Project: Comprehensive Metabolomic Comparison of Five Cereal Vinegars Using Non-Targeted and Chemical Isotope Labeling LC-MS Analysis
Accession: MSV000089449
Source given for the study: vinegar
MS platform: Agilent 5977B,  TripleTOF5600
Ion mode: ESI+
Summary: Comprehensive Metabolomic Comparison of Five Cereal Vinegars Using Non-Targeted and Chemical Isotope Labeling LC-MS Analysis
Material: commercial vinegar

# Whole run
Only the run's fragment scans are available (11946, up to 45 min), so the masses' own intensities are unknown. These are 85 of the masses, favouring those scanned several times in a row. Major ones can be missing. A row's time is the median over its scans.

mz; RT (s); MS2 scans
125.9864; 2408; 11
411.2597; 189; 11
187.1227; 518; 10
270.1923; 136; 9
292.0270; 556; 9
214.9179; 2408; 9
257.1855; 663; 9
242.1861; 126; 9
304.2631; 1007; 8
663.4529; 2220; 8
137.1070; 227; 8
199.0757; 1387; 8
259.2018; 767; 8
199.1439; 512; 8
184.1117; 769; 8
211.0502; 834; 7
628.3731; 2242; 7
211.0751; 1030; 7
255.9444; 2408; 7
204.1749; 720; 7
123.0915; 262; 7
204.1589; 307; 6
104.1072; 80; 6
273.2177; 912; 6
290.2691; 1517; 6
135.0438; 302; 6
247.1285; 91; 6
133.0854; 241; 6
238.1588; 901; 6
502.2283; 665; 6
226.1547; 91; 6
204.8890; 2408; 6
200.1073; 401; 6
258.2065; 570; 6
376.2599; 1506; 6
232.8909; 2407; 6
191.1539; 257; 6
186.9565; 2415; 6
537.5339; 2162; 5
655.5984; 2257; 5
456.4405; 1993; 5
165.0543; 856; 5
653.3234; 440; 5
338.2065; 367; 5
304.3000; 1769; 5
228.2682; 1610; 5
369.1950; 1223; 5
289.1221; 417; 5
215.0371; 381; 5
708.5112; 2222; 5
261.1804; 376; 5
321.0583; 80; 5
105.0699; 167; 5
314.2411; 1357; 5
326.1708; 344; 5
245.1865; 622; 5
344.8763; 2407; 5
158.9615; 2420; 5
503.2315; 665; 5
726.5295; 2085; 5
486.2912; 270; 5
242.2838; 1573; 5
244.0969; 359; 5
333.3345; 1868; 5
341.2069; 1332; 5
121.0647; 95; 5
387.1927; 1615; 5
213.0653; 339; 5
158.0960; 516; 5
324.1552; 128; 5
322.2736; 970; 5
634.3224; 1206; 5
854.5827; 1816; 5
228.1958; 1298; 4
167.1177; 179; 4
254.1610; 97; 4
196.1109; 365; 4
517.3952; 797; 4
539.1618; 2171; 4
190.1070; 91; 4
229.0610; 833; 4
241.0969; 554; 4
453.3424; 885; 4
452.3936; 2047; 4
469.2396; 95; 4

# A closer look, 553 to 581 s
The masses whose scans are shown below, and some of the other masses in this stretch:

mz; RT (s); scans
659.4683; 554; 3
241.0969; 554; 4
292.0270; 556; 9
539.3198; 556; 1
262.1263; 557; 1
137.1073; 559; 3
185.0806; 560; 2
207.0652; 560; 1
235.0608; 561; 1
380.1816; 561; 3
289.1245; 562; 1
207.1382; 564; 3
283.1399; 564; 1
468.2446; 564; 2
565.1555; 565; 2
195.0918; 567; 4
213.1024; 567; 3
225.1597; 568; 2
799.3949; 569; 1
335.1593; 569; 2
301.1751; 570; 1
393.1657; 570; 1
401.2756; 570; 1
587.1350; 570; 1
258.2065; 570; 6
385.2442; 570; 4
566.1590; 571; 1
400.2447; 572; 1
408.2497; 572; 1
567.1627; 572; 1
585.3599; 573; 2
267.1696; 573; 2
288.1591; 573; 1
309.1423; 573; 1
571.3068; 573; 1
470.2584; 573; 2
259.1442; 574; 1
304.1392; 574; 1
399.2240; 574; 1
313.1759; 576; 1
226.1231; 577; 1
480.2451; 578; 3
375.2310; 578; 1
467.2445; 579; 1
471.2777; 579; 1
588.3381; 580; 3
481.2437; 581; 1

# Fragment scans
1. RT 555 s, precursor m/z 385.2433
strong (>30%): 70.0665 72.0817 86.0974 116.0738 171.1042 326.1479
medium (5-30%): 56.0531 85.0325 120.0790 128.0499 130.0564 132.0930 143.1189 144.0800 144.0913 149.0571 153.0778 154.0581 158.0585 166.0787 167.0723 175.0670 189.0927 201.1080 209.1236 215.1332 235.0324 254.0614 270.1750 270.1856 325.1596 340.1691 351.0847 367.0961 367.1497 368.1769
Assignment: Ion formula probably C18H33N4O5+. This scan alone may not settle the call.

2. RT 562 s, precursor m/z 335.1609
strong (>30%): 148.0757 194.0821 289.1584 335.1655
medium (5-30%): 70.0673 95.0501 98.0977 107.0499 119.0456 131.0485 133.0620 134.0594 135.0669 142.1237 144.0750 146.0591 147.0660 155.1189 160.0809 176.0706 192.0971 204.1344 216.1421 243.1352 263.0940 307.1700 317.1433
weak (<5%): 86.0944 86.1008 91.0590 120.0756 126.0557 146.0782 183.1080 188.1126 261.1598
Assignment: Likely formula C17H22N2O5 ([M+H]+, ion C17H23N2O5+). Confidence 0.81.
Assigned peaks:
95.0501: C6H7O+
98.0977: C6H12N+
107.0499: C7H7O+
119.0456: C3H7N2O3+
126.0557: C6H8NO2+
131.0485: C9H7O+
133.0620: C4H9N2O3+
134.0594: C8H8NO+
142.1237: C8H16NO+
147.0660: C6H11O4+
148.0757: C9H10NO+
155.1189: C8H15N2O+
176.0706: C10H10NO2+
194.0821: C10H12NO3+
243.1352: C11H19N2O4+
261.1598: C15H21N2O2+

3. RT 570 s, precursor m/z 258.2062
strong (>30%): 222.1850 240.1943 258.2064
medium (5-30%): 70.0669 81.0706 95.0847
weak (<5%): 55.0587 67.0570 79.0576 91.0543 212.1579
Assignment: Composition C14H28NO3+; not identified further. This scan alone may not settle the call.

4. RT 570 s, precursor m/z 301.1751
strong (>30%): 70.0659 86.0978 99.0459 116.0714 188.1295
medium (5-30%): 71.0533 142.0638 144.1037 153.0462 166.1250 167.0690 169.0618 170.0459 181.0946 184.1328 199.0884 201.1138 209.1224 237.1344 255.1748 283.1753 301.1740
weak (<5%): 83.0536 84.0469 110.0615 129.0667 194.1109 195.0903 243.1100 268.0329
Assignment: Ion formula probably C14H25N2O5+. Confidence 0.60. Class: Carboxylic acids and derivatives.
Assigned peaks:
70.0659: C4H8N+
86.0978: C5H12N+
116.0714: C5H10NO2+
169.0618: C7H9N2O3+
170.0459: C7H8NO4+
184.1328: C10H18NO2+
188.1295: C9H18NO3+
199.0884: C12H11N2O+
201.1138: C10H17O4+
301.1740: C14H25N2O5+ (precursor)

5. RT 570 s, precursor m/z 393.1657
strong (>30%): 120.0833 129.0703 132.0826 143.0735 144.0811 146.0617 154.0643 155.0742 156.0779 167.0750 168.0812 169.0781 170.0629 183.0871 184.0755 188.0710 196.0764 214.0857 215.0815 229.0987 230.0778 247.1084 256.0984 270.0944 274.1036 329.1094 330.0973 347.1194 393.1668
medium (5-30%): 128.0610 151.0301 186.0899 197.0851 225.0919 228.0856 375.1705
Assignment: Neutral losses: C6H10O4 to 247.1084. Fragments with one fitting formula: 144.0811 C10H10N+, 129.0703 C10H9+.

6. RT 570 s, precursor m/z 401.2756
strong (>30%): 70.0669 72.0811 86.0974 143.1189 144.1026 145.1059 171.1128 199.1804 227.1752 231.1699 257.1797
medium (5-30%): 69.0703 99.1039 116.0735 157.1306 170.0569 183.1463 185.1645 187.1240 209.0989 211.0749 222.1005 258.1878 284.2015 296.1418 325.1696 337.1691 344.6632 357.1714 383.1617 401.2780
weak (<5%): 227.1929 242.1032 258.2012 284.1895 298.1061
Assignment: Ion formula probably C19H37N4O5+. This spectrum alone may not be enough to confirm it. Confidence 0.69.
Assigned peaks:
69.0703: C5H9+
72.0811: C4H10N+
86.0974: C5H12N+
143.1189: C7H15N2O+
144.1026: C7H14NO2+
170.0569: C6H8N3O3+
171.1128: C8H15N2O2+
185.1645: C10H21N2O+
187.1240: C12H15N2+
199.1804: C11H23N2O+
211.0749: C14H11O2+
227.1752: C12H23N2O2+
231.1699: C11H23N2O3+
242.1032: C11H16NO5+
257.1797: C17H23NO+•
284.2015: C17H24N4+•
401.2780: C19H37N4O5+ (precursor)

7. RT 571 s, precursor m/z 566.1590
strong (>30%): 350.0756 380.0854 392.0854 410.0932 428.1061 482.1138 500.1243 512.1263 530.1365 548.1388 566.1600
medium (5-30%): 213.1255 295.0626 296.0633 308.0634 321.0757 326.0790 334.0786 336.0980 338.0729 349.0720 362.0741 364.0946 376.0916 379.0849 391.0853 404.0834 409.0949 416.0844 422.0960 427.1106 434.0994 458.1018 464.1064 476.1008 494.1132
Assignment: Ion formula probably C26H29O14+. What was isolated is the M+1 isotope of that ion.

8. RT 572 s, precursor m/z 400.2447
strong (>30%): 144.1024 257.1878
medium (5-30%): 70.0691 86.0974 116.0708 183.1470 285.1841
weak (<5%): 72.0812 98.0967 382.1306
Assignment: Likely formula C19H33N3O6 ([M+H]+, ion C19H34N3O6+). Confidence 0.96. Class: Carboxylic acids and derivatives.
Assigned peaks:
86.0974: C5H12N+
98.0967: C6H12N+
116.0708: C5H10NO2+
144.1024: C7H14NO2+
257.1878: C13H25N2O3+
285.1841: C17H23N3O+•

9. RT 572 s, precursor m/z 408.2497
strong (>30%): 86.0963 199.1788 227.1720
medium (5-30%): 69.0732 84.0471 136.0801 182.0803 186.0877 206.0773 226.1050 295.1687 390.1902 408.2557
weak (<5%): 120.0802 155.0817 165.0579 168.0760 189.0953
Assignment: Ion formula probably C21H34N3O5+. This spectrum alone may not be enough to confirm it.

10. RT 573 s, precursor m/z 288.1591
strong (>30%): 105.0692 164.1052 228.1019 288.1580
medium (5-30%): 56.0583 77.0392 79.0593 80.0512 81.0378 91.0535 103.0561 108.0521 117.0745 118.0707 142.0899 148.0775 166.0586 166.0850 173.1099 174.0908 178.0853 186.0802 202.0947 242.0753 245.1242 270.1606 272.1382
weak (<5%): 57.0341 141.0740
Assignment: Likely formula C17H21NO3 ([M+H]+, ion C17H22NO3+).

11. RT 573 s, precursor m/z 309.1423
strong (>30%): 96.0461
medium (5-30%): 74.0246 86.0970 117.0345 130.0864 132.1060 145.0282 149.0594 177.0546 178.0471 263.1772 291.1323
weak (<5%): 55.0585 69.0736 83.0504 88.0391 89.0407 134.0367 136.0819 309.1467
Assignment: Ion formula probably C15H21N2O5+. This spectrum alone may not be enough to confirm it.

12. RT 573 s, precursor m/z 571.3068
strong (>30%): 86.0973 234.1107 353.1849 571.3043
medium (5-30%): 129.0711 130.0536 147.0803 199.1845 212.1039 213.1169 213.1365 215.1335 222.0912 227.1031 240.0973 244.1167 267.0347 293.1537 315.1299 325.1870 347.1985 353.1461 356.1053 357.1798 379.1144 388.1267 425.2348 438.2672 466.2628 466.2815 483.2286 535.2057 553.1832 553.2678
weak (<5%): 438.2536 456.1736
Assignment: Fragments with one fitting formula: 129.0711 C10H9+, 86.0973 C5H12N+.

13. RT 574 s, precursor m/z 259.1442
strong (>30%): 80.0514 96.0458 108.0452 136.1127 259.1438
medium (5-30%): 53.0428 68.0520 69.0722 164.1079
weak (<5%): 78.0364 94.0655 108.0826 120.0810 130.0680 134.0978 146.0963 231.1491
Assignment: Fragments with one fitting formula: 164.1079 C10H14NO+, 146.0963 C10H12N+, 136.1127 C9H14N+, 120.0810 C8H10N+, 108.0452 C6H6NO+.

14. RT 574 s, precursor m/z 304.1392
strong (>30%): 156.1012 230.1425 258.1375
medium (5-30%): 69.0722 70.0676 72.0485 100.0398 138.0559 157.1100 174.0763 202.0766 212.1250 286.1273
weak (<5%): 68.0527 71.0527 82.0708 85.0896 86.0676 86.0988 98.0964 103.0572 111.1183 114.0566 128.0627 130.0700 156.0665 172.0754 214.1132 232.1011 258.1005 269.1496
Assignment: Fragments with one fitting formula: 138.0559 C7H8NO2+, 100.0398 C4H6NO2+.

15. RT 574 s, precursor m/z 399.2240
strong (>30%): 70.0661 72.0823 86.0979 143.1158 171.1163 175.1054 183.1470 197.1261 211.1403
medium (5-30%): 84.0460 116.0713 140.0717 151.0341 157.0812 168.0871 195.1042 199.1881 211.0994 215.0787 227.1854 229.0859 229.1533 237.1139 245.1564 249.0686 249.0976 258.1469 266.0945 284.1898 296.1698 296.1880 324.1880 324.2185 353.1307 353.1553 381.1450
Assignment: Fragments with one fitting formula: 140.0717 C7H10NO2+, 116.0713 C5H10NO2+, 70.0661 C4H8N+.

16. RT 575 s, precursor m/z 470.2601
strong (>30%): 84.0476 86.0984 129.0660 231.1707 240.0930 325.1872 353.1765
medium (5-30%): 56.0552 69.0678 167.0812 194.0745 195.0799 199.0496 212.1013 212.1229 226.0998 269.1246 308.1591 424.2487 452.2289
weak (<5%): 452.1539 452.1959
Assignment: Ion formula probably C21H36N5O7+. Confidence 0.80.
Assigned peaks:
129.0660: C5H9N2O2+
167.0812: C8H11N2O2+
195.0799: C14H11O+
226.0998: C15H14O2+•
231.1707: C11H23N2O3+
240.0930: C5H14N5O6+
269.1246: C11H17N4O4+
325.1872: C15H25N4O4+
353.1765: C20H23N3O3+•
452.2289: C21H32N4O7+•

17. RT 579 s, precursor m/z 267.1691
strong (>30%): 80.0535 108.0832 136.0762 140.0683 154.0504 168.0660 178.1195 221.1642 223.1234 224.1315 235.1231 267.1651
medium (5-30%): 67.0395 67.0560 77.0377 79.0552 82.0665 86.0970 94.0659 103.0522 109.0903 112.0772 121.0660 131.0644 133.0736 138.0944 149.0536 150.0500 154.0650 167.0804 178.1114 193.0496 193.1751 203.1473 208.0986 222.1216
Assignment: Ion formula probably C14H23N2O3+. This ion alone may not settle the call.

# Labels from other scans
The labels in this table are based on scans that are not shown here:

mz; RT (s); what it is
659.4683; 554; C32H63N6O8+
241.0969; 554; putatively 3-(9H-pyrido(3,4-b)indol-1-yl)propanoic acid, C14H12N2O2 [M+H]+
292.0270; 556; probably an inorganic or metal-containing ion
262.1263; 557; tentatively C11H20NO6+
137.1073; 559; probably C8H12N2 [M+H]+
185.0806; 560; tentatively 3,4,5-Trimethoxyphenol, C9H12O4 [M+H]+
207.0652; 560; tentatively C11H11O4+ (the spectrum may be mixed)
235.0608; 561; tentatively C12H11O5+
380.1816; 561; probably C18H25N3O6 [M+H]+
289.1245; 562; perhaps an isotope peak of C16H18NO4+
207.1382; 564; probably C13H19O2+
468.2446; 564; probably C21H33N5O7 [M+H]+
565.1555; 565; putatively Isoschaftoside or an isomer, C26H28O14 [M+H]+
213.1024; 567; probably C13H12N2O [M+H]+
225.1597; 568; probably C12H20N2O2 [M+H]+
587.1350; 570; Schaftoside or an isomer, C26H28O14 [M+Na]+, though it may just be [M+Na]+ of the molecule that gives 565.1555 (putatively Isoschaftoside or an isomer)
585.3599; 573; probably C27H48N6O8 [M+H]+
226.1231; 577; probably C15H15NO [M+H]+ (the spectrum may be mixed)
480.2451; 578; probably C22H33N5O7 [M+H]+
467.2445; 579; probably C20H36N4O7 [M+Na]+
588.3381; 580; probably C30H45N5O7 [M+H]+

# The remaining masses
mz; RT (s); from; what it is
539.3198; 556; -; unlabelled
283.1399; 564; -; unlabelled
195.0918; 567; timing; probably [M+H-H2O]+ of the molecule that gives 213.1024 (C13H12N2O)
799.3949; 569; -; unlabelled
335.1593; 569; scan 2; probably C17H22N2O5 [M+H]+
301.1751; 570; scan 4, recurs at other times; tentatively C14H25N2O5+ (perhaps background, or a peak's tail)
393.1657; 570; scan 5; unlabelled
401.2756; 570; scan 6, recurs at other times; tentatively C19H37N4O5+ (perhaps background, or a peak's tail)
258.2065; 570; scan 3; probably C14H28NO3+
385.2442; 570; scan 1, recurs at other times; tentatively C18H33N4O5+ (perhaps background, or a peak's tail)
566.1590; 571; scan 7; perhaps an isotope peak of C26H29O14+
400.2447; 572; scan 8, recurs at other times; probably C19H33N3O6 [M+H]+ (perhaps background, or a peak's tail)
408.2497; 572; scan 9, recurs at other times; tentatively C21H34N3O5+ (perhaps background, or a peak's tail)
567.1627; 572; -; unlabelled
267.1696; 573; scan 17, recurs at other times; tentatively C14H23N2O3+ (perhaps background, or a peak's tail)
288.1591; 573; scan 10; probably C17H21NO3 [M+H]+
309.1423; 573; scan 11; tentatively C15H21N2O5+
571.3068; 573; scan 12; unlabelled
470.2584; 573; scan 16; tentatively C21H36N5O7+
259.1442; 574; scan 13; unlabelled
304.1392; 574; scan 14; unlabelled
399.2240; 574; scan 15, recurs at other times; unlabelled (perhaps background, or a peak's tail)
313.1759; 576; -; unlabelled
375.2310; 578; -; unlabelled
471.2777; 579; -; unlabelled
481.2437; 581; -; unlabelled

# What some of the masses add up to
- At 567 s, 2 masses probably come from one molecule, C13H12N2O: 213.1024 [M+H]+ and 195.0918 [M+H-H2O]+.